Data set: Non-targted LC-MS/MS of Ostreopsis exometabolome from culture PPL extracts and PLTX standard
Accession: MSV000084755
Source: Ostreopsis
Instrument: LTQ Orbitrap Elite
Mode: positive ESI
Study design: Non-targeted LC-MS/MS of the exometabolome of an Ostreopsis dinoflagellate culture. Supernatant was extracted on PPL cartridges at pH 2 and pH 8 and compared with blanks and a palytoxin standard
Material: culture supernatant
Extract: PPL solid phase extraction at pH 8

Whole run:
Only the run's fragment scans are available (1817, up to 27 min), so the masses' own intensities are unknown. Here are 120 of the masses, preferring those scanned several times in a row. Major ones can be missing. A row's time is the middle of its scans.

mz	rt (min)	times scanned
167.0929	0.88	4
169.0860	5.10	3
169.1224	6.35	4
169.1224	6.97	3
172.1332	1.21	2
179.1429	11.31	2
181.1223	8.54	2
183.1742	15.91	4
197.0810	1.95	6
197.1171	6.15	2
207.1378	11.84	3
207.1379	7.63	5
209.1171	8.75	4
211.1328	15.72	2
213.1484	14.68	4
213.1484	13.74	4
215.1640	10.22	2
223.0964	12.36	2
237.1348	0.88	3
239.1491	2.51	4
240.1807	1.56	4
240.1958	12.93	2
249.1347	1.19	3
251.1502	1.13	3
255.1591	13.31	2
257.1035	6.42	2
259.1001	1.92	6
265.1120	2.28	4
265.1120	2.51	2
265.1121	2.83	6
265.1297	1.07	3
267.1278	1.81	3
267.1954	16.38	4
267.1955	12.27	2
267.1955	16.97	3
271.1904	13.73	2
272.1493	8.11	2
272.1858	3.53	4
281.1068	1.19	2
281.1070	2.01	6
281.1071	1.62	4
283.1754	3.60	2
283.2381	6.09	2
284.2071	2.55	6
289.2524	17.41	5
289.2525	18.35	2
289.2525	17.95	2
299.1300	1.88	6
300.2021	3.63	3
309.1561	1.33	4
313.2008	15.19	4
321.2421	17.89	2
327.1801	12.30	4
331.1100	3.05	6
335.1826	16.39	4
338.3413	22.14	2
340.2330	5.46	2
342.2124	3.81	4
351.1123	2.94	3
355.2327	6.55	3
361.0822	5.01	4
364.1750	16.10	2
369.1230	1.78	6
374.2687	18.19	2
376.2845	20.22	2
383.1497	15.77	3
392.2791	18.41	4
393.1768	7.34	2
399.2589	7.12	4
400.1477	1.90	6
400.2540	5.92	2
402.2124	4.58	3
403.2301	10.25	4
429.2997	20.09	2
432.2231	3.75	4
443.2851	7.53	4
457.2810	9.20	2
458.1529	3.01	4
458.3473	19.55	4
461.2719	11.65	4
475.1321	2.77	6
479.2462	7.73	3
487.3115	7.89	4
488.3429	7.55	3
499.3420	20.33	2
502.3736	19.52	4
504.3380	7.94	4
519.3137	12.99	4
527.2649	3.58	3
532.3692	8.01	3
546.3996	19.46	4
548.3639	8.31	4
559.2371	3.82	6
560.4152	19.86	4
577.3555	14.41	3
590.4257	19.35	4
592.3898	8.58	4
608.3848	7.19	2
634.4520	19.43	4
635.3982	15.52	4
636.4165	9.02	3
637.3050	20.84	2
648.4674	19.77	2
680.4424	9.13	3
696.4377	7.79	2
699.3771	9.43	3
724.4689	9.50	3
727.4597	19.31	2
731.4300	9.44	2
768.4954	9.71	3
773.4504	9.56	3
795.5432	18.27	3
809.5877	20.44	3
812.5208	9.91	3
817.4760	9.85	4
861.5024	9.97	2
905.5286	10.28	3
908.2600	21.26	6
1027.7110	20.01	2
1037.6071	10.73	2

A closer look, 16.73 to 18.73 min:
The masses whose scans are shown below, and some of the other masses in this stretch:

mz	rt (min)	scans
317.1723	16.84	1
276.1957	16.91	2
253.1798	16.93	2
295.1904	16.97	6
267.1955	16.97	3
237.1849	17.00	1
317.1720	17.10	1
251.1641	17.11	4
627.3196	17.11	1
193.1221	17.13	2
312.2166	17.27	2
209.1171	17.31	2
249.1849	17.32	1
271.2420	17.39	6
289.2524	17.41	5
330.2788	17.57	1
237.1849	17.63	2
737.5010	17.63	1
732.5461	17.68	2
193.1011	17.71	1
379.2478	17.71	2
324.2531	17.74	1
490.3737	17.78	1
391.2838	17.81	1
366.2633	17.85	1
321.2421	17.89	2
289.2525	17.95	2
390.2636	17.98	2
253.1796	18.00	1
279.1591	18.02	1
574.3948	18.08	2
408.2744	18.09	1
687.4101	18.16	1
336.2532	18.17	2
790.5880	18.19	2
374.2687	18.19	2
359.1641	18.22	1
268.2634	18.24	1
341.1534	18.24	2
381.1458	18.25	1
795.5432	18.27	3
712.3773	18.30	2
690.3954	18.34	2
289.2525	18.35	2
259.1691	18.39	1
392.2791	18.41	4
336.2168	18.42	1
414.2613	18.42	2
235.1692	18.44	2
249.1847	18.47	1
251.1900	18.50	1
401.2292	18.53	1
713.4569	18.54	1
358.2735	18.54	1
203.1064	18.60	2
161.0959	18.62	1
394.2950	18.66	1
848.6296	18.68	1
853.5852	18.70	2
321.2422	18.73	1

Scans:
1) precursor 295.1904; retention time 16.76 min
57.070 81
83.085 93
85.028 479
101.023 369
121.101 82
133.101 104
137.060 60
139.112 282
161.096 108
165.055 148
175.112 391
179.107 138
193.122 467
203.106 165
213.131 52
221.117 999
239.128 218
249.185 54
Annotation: Ion C17H27O4+, likely [M+H]+ of C17H26O4; structure open.
Assigned peaks:
  57.070 C4H9+
  83.085 C6H11+
  85.028 C4H5O2+
  101.023 C4H5O3+
  121.101 C9H13+
  133.101 C10H13+
  137.060 C8H9O2+
  139.112 C9H15O+
  161.096 C11H13O+
  165.055 C9H9O3+
  175.112 C12H15O+
  179.107 C11H15O2+
  193.122 C12H17O2+
  221.117 C13H17O3+
  239.128 C13H19O4+
  249.185 C16H25O2+

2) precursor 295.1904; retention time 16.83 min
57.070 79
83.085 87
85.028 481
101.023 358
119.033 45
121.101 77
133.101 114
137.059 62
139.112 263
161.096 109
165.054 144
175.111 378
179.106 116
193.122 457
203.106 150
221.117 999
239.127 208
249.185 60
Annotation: Ion C17H27O4+, likely [M+H]+ of C17H26O4; structure open.
Assigned peaks:
  57.070 C4H9+
  83.085 C6H11+
  85.028 C4H5O2+
  101.023 C4H5O3+
  119.033 C4H7O4+
  121.101 C9H13+
  133.101 C10H13+
  137.059 C8H9O2+
  139.112 C9H15O+
  161.096 C11H13O+
  165.054 C9H9O3+
  175.111 C12H15O+
  179.106 C11H15O2+
  193.122 C12H17O2+
  221.117 C13H17O3+
  239.127 C13H19O4+
  249.185 C16H25O2+

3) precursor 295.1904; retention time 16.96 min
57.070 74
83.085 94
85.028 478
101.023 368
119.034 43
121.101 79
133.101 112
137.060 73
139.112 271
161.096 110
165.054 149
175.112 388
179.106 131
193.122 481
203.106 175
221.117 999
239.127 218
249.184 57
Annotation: Ion C17H27O4+, likely [M+H]+ of C17H26O4; structure open.
Assigned peaks:
  57.070 C4H9+
  83.085 C6H11+
  85.028 C4H5O2+
  101.023 C4H5O3+
  119.034 C4H7O4+
  121.101 C9H13+
  133.101 C10H13+
  137.060 C8H9O2+
  139.112 C9H15O+
  161.096 C11H13O+
  165.054 C9H9O3+
  175.112 C12H15O+
  179.106 C11H15O2+
  193.122 C12H17O2+
  221.117 C13H17O3+
  239.127 C13H19O4+
  249.184 C16H25O2+

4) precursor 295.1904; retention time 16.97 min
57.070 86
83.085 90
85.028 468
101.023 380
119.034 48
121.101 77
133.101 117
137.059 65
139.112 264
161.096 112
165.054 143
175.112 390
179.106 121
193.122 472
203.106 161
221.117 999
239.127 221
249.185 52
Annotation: Ion C17H27O4+, likely [M+H]+ of C17H26O4; structure open.
Assigned peaks:
  57.070 C4H9+
  83.085 C6H11+
  85.028 C4H5O2+
  101.023 C4H5O3+
  119.034 C4H7O4+
  121.101 C9H13+
  133.101 C10H13+
  137.059 C8H9O2+
  139.112 C9H15O+
  161.096 C11H13O+
  165.054 C9H9O3+
  175.112 C12H15O+
  179.106 C11H15O2+
  193.122 C12H17O2+
  221.117 C13H17O3+
  239.127 C13H19O4+
  249.185 C16H25O2+

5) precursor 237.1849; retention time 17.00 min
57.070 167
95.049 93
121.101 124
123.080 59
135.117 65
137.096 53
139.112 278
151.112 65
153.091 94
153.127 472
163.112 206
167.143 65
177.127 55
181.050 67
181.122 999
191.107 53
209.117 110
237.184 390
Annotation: Composition C15H25O2+; not identified further.
Assigned peaks:
  57.070 C4H9+
  95.049 C6H7O+
  121.101 C9H13+
  123.080 C8H11O+
  135.117 C10H15+
  137.096 C9H13O+
  139.112 C9H15O+
  151.112 C10H15O+
  153.091 C9H13O2+
  153.127 C10H17O+
  163.112 C11H15O+
  167.143 C11H19O+
  177.127 C12H17O+
  181.122 C11H17O2+
  237.184 C15H25O2+ precursor

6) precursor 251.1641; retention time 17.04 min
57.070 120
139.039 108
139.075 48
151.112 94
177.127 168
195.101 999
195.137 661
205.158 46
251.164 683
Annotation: Composition C15H23O3+; not identified further.
Assigned peaks:
  57.070 C4H9+
  139.039 C7H7O3+
  139.075 C8H11O2+
  151.112 C10H15O+
  177.127 C12H17O+
  195.101 C11H15O3+
  195.137 C12H19O2+
  205.158 C14H21O+
  251.164 C15H23O3+ precursor

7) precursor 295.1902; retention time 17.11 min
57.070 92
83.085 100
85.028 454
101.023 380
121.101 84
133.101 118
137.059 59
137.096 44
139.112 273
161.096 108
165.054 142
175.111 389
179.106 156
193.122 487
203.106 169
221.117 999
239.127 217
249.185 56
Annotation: Ion C17H27O4+, likely [M+H]+ of C17H26O4; structure open.
Assigned peaks:
  57.070 C4H9+
  83.085 C6H11+
  85.028 C4H5O2+
  101.023 C4H5O3+
  121.101 C9H13+
  133.101 C10H13+
  137.059 C8H9O2+
  137.096 C9H13O+
  139.112 C9H15O+
  161.096 C11H13O+
  165.054 C9H9O3+
  175.111 C12H15O+
  179.106 C11H15O2+
  193.122 C12H17O2+
  221.117 C13H17O3+
  239.127 C13H19O4+
  249.185 C16H25O2+

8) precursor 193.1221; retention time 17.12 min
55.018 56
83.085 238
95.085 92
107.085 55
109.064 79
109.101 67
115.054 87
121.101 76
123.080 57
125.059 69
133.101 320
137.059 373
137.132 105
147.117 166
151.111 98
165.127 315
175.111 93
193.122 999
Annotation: Composition C12H17O2+; not identified further.
Assigned peaks:
  55.018 C3H3O+
  83.085 C6H11+
  95.085 C7H11+
  107.085 C8H11+
  109.064 C7H9O+
  109.101 C8H13+
  115.054 C9H7+
  121.101 C9H13+
  123.080 C8H11O+
  125.059 C7H9O2+
  133.101 C10H13+
  137.059 C8H9O2+
  137.132 C10H17+
  147.117 C11H15+
  151.111 C10H15O+
  165.127 C11H17O+
  175.111 C12H15O+
  193.122 C12H17O2+ precursor

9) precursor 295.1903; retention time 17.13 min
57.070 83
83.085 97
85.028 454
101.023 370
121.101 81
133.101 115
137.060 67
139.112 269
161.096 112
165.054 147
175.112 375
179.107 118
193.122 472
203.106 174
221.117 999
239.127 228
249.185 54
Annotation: Ion C17H27O4+, likely [M+H]+ of C17H26O4; structure open.
Assigned peaks:
  57.070 C4H9+
  83.085 C6H11+
  85.028 C4H5O2+
  101.023 C4H5O3+
  121.101 C9H13+
  133.101 C10H13+
  137.060 C8H9O2+
  139.112 C9H15O+
  161.096 C11H13O+
  165.054 C9H9O3+
  175.112 C12H15O+
  179.107 C11H15O2+
  193.122 C12H17O2+
  221.117 C13H17O3+
  239.127 C13H19O4+
  249.185 C16H25O2+

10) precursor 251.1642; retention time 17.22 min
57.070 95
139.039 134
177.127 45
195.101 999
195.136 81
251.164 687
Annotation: Tentatively 3,5-Di-Tert-Butyl-4-Hydroxybenzoic Acid, CC(C)(C)c1cc(C(=O)O)cc(C(C)(C)C)c1O or a related isomer (C15H22O3, [M+H]+).
Candidates for C15H22O3 [M+H]+, with the chance of each:
  3,5-Di-Tert-Butyl-4-Hydroxybenzoic Acid, CC(C)(C)c1cc(C(=O)O)cc(C(C)(C)C)c1O (0.28)
  not listed (0.72)
Assigned peaks:
  57.070 C4H9+
  139.039 C7H7O3+
  177.127 C12H17O+
  195.101 C11H15O3+
  251.164 C15H23O3+ precursor

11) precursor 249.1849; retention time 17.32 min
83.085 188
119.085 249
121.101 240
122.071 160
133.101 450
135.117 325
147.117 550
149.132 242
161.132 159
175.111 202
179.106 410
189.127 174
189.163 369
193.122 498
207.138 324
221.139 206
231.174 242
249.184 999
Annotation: Composition C16H25O2+; not identified further.
Assigned peaks:
  83.085 C6H11+
  119.085 C9H11+
  121.101 C9H13+
  133.101 C10H13+
  135.117 C10H15+
  147.117 C11H15+
  149.132 C11H17+
  161.132 C12H17+
  175.111 C12H15O+
  179.106 C11H15O2+
  189.127 C13H17O+
  189.163 C14H21+
  193.122 C12H17O2+
  207.138 C13H19O2+
  231.174 C16H23O+
  249.184 C16H25O2+ precursor

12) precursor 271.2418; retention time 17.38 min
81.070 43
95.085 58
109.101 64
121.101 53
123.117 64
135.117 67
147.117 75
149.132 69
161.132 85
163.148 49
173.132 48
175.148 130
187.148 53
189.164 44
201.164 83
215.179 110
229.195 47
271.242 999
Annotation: Composition C20H31+; not identified further.
Assigned peaks:
  81.070 C6H9+
  95.085 C7H11+
  109.101 C8H13+
  121.101 C9H13+
  123.117 C9H15+
  135.117 C10H15+
  147.117 C11H15+
  149.132 C11H17+
  161.132 C12H17+
  163.148 C12H19+
  173.132 C13H17+
  175.148 C13H19+
  187.148 C14H19+
  189.164 C14H21+
  201.164 C15H21+
  215.179 C16H23+
  229.195 C17H25+
  271.242 C20H31+ precursor

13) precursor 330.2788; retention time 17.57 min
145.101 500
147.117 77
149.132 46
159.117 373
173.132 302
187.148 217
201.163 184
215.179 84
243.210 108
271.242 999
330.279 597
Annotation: Composition C22H36NO+; not identified further.
Assigned peaks:
  145.101 C11H13+
  147.117 C11H15+
  149.132 C11H17+
  159.117 C12H15+
  173.132 C13H17+
  187.148 C14H19+
  201.163 C15H21+
  215.179 C16H23+
  243.210 C18H27+
  271.242 C20H31+
  330.279 C22H36NO+ precursor

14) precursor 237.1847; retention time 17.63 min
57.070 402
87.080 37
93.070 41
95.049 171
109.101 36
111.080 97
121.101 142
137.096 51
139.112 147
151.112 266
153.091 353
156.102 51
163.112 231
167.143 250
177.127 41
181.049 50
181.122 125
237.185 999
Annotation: Composition C15H25O2+; not identified further.
Assigned peaks:
  57.070 C4H9+
  87.080 C5H11O+
  93.070 C7H9+
  95.049 C6H7O+
  109.101 C8H13+
  111.080 C7H11O+
  121.101 C9H13+
  137.096 C9H13O+
  139.112 C9H15O+
  151.112 C10H15O+
  153.091 C9H13O2+
  163.112 C11H15O+
  167.143 C11H19O+
  177.127 C12H17O+
  181.122 C11H17O2+
  237.185 C15H25O2+ precursor

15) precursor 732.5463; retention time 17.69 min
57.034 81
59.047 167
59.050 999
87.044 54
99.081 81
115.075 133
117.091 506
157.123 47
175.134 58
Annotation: [M+NH4]+ of C36H74O13, probably PPG (12), CC(O)COC(C)COC(C)COC(C)COC(C)COC(C)COC(C)COC(C)COC(C)COC(C)COC(C)COC(C)CO.
Candidates for C36H74O13 [M+NH4]+, with the chance of each:
  PPG (12), CC(O)COC(C)COC(C)COC(C)COC(C)COC(C)COC(C)COC(C)COC(C)COC(C)COC(C)COC(C)CO (0.85)
  not listed (0.15)
Assigned peaks:
  57.034 C3H5O+
  59.050 C3H7O+
  87.044 C4H7O2+
  99.081 C6H11O+
  115.075 C6H11O2+
  117.091 C6H13O2+

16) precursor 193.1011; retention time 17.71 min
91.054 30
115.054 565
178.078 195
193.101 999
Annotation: Composition C15H13+; not identified further.
Assigned peaks:
  91.054 C7H7+
  115.054 C9H7+
  178.078 C14H10+•
  193.101 C15H13+ precursor

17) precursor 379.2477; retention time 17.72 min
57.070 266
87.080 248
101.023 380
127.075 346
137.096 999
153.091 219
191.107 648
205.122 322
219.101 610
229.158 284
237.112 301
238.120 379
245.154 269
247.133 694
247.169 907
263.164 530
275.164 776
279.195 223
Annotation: Composition C22H35O5+; not identified further.
Assigned peaks:
  57.070 C4H9+
  87.080 C5H11O+
  101.023 C4H5O3+
  127.075 C7H11O2+
  137.096 C9H13O+
  153.091 C9H13O2+
  191.107 C12H15O2+
  205.122 C13H17O2+
  219.101 C13H15O3+
  229.158 C16H21O+
  237.112 C13H17O4+
  238.120 C13H18O4+•
  245.154 C16H21O2+
  247.133 C15H19O3+
  247.169 C16H23O2+
  263.164 C16H23O3+
  275.164 C17H23O3+
  279.195 C17H27O3+

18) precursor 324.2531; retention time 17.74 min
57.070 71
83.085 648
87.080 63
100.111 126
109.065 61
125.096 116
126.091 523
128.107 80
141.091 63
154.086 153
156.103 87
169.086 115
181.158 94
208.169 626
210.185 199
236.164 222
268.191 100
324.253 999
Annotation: Ion C19H34NO3+, likely [M+H]+ of C19H33NO3; structure open.
Assigned peaks:
  57.070 C4H9+
  83.085 C6H11+
  87.080 C5H11O+
  100.111 C6H14N+
  109.065 C7H9O+
  125.096 C8H13O+
  126.091 C7H12NO+
  128.107 C7H14NO+
  141.091 C8H13O2+
  154.086 C8H12NO2+
  156.103 C8H14NO2+
  169.086 C9H13O3+
  181.158 C12H21O+
  208.169 C13H22NO+
  210.185 C13H24NO+
  236.164 C14H22NO2+
  324.253 C19H34NO3+ precursor

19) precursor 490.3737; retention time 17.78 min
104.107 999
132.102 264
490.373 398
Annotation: Composition C26H52NO7+; not identified further.
Assigned peaks:
  104.107 C5H14NO+
  132.102 C6H14NO2+
  490.373 C26H52NO7+ precursor

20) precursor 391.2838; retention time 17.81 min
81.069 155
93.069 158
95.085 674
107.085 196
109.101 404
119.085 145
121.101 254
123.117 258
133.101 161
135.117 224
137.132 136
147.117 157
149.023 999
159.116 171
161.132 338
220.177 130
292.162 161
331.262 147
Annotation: Composition C24H39O4+; not identified further.
Assigned peaks:
  81.069 C6H9+
  93.069 C7H9+
  95.085 C7H11+
  107.085 C8H11+
  109.101 C8H13+
  119.085 C9H11+
  121.101 C9H13+
  123.117 C9H15+
  133.101 C10H13+
  135.117 C10H15+
  137.132 C10H17+
  147.117 C11H15+
  149.023 C8H5O3+
  159.116 C12H15+
  161.132 C12H17+
  331.262 C22H35O2+

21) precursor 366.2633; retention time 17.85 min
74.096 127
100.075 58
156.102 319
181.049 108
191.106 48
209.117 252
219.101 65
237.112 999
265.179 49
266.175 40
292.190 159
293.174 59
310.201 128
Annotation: Best ion formula, uncertain: C21H36NO4+.
Assigned peaks:
  74.096 C4H12N+
  100.075 C5H10NO+
  156.102 C8H14NO2+
  181.049 C9H9O4+
  191.106 C12H15O2+
  209.117 C12H17O3+
  237.112 C13H17O4+
  265.179 C16H25O3+
  266.175 C15H24NO3+
  292.190 C17H26NO3+
  293.174 C17H25O4+
  310.201 C17H28NO4+

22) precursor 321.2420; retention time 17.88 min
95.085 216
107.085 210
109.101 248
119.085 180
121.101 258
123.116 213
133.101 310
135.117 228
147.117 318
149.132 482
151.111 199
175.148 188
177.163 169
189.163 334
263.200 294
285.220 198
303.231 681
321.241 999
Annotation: Composition C20H33O3+; not identified further.
Assigned peaks:
  95.085 C7H11+
  107.085 C8H11+
  109.101 C8H13+
  119.085 C9H11+
  121.101 C9H13+
  123.116 C9H15+
  133.101 C10H13+
  135.117 C10H15+
  147.117 C11H15+
  149.132 C11H17+
  151.111 C10H15O+
  175.148 C13H19+
  177.163 C13H21+
  189.163 C14H21+
  263.200 C17H27O2+
  285.220 C20H29O+
  303.231 C20H31O2+
  321.241 C20H33O3+ precursor

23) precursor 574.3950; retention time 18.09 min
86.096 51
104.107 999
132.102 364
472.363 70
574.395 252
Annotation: Ranked ion formulas (unconfirmed): C30H56NO9+ 0.85. If C30H56NO9+: assigned product ions: 472.363 C26H50NO6+, 132.102 C6H14NO2+, 104.107 C5H14NO+, 86.096 C5H12N+.

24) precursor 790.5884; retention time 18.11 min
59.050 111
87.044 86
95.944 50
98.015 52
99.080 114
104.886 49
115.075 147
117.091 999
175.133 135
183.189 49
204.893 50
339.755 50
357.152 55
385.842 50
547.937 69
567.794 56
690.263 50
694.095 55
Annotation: [M+NH4]+ of C39H80O14, probably CC(O)COC(C)COC(C)COC(C)COC(C)COC(C)COC(C)COC(C)COC(C)COC(C)COC(C)COC(C)COC(C)CO.
Candidates for C39H80O14 [M+NH4]+, with the chance of each:
  CC(O)COC(C)COC(C)COC(C)COC(C)COC(C)COC(C)COC(C)COC(C)COC(C)COC(C)COC(C)COC(C)CO (0.73)
  not listed (0.27)
Assigned peaks:
  59.050 C3H7O+
  87.044 C4H7O2+
  99.080 C6H11O+
  115.075 C6H11O2+
  117.091 C6H13O2+
  175.133 C9H19O3+

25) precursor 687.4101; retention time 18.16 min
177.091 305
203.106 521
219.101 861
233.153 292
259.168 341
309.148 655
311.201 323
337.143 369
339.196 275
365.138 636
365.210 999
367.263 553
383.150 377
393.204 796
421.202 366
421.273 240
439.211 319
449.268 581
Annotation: Unassigned.

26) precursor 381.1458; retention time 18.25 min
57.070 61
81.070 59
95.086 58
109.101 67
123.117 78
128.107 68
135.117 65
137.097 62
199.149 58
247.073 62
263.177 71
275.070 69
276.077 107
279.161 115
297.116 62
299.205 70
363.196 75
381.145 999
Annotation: Composition C24H22NaO3+; not identified further. This ion alone may not settle the call.

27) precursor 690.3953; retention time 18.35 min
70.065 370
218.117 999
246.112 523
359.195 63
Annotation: Best ion formula, uncertain: C36H56N3O10+. This ion alone may not settle the call.
Assigned peaks:
  70.065 C4H8N+
  218.117 C13H16NO2+
  246.112 C14H16NO3+
  359.195 C20H27N2O4+

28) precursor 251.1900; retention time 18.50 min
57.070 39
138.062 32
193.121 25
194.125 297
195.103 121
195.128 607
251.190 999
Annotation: Losses from the precursor: C4H8 to 195.128. Low-mass fragments fit 57.070 C4H9+.

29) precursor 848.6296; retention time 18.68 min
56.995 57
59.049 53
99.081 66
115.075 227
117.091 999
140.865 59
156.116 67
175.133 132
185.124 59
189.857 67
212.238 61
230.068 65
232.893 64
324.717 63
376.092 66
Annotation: [M+NH4]+ of C42H86O15, probably CC(O)COC(C)COC(C)COC(C)COC(C)COC(C)COC(C)COC(C)COC(C)COC(C)COC(C)COC(C)COC(C)COC(C)CO.
Candidates for C42H86O15 [M+NH4]+, with the chance of each:
  CC(O)COC(C)COC(C)COC(C)COC(C)COC(C)COC(C)COC(C)COC(C)COC(C)COC(C)COC(C)COC(C)COC(C)CO (0.73)
  not listed (0.27)
Assigned peaks:
  59.049 C3H7O+
  99.081 C6H11O+
  115.075 C6H11O2+
  117.091 C6H13O2+
  175.133 C9H19O3+
  212.238 C14H30N+

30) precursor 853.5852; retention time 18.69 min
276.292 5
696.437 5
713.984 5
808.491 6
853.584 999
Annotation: Appears at about the same time as scan 29, and together they fit one molecule, C42H86O15, as [M+NH4]+ there and [M+Na]+ here. So this ion is probably C42H86NaO15+.

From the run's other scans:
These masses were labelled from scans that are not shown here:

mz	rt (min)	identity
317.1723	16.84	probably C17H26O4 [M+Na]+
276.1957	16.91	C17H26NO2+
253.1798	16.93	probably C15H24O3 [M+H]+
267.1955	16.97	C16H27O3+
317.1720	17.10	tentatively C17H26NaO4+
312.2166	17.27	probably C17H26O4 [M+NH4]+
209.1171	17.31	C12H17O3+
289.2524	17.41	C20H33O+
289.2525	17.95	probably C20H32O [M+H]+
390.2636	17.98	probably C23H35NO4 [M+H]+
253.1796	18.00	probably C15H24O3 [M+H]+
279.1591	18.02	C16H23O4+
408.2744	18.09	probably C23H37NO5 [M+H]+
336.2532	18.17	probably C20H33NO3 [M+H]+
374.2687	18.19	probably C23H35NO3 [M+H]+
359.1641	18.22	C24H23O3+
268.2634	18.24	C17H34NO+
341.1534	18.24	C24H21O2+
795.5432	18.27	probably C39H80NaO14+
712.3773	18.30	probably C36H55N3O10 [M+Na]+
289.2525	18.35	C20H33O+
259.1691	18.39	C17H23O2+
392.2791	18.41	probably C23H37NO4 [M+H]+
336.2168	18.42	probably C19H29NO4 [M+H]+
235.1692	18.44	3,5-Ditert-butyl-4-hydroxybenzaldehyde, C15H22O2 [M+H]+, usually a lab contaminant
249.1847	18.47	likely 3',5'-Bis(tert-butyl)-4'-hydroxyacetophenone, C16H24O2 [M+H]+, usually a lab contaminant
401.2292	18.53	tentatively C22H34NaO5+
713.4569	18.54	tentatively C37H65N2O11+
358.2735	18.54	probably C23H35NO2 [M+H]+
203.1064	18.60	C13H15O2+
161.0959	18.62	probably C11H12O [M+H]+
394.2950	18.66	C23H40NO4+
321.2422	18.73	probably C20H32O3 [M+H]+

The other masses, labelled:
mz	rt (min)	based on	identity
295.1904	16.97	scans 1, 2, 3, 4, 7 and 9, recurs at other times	probably C17H26O4 [M+H]+ (perhaps background, or a peak's tail)
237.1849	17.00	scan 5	C15H25O2+
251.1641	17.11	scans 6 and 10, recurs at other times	tentatively 3,5-Di-Tert-Butyl-4-Hydroxybenzoic Acid or an isomer, C15H22O3 [M+H]+, usually a lab contaminant (perhaps background, or a peak's tail)
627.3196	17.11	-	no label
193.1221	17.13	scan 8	C12H17O2+
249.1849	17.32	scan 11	C16H25O2+
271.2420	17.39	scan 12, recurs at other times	C20H31+ (perhaps background, or a peak's tail)
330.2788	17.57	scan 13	C22H36NO+
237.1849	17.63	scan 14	C15H25O2+
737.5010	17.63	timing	probably [M+Na]+ of the molecule that gives 732.5461 (likely PPG (12)), usually a lab contaminant
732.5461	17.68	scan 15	likely PPG (12), C36H74O13 [M+NH4]+, usually a lab contaminant
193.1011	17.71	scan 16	C15H13+
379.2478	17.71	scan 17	C22H35O5+
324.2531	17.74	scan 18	probably C19H33NO3 [M+H]+
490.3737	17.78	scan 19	C26H52NO7+
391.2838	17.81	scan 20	C24H39O4+
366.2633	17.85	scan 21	tentatively C21H36NO4+
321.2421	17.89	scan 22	C20H33O3+
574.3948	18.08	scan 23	no label
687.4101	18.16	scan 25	no label
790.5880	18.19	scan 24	likely CC(O)COC(C)COC(C)COC(C)COC(C)COC(C)COC(C)COC(C)COC(C)COC(C)COC(C)COC(C)COC(C)CO, C39H80O14 [M+NH4]+, usually a lab contaminant
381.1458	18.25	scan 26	probably C24H22NaO3+
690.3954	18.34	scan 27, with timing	probably [M+H]+ of the molecule that gives 712.3773 (C36H55N3O10)
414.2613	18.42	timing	probably [M+Na]+ of the molecule that gives 392.2791 (C23H37NO4)
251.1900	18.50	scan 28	no label
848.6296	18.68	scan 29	likely CC(O)COC(C)COC(C)COC(C)COC(C)COC(C)COC(C)COC(C)COC(C)COC(C)COC(C)COC(C)COC(C)COC(C)CO, C42H86O15 [M+NH4]+, usually a lab contaminant
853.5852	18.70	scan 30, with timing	probably [M+Na]+ of the molecule that gives 848.6296 (C42H86O15), usually a lab contaminant

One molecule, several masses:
- At 17.68 min, 2 masses probably come from one molecule, likely PPG (12) (C36H74O13), usually a lab contaminant: 732.5461 [M+NH4]+ and 737.5010 [M+Na]+.
- At 18.30 min, 2 masses probably come from one molecule, C36H55N3O10: 712.3773 [M+Na]+ and 690.3954 [M+H]+.
- At 18.41 min, 2 masses probably come from one molecule, C23H37NO4: 392.2791 [M+H]+ and 414.2613 [M+Na]+.
- At 18.68 min, 2 masses probably come from one molecule, likely CC(O)COC(C)COC(C)COC(C)COC(C)COC(C)COC(C)COC(C)COC(C)COC(C)COC(C)COC(C)COC(C)COC(C)CO (C42H86O15), usually a lab contaminant: 848.6296 [M+NH4]+ and 853.5852 [M+Na]+.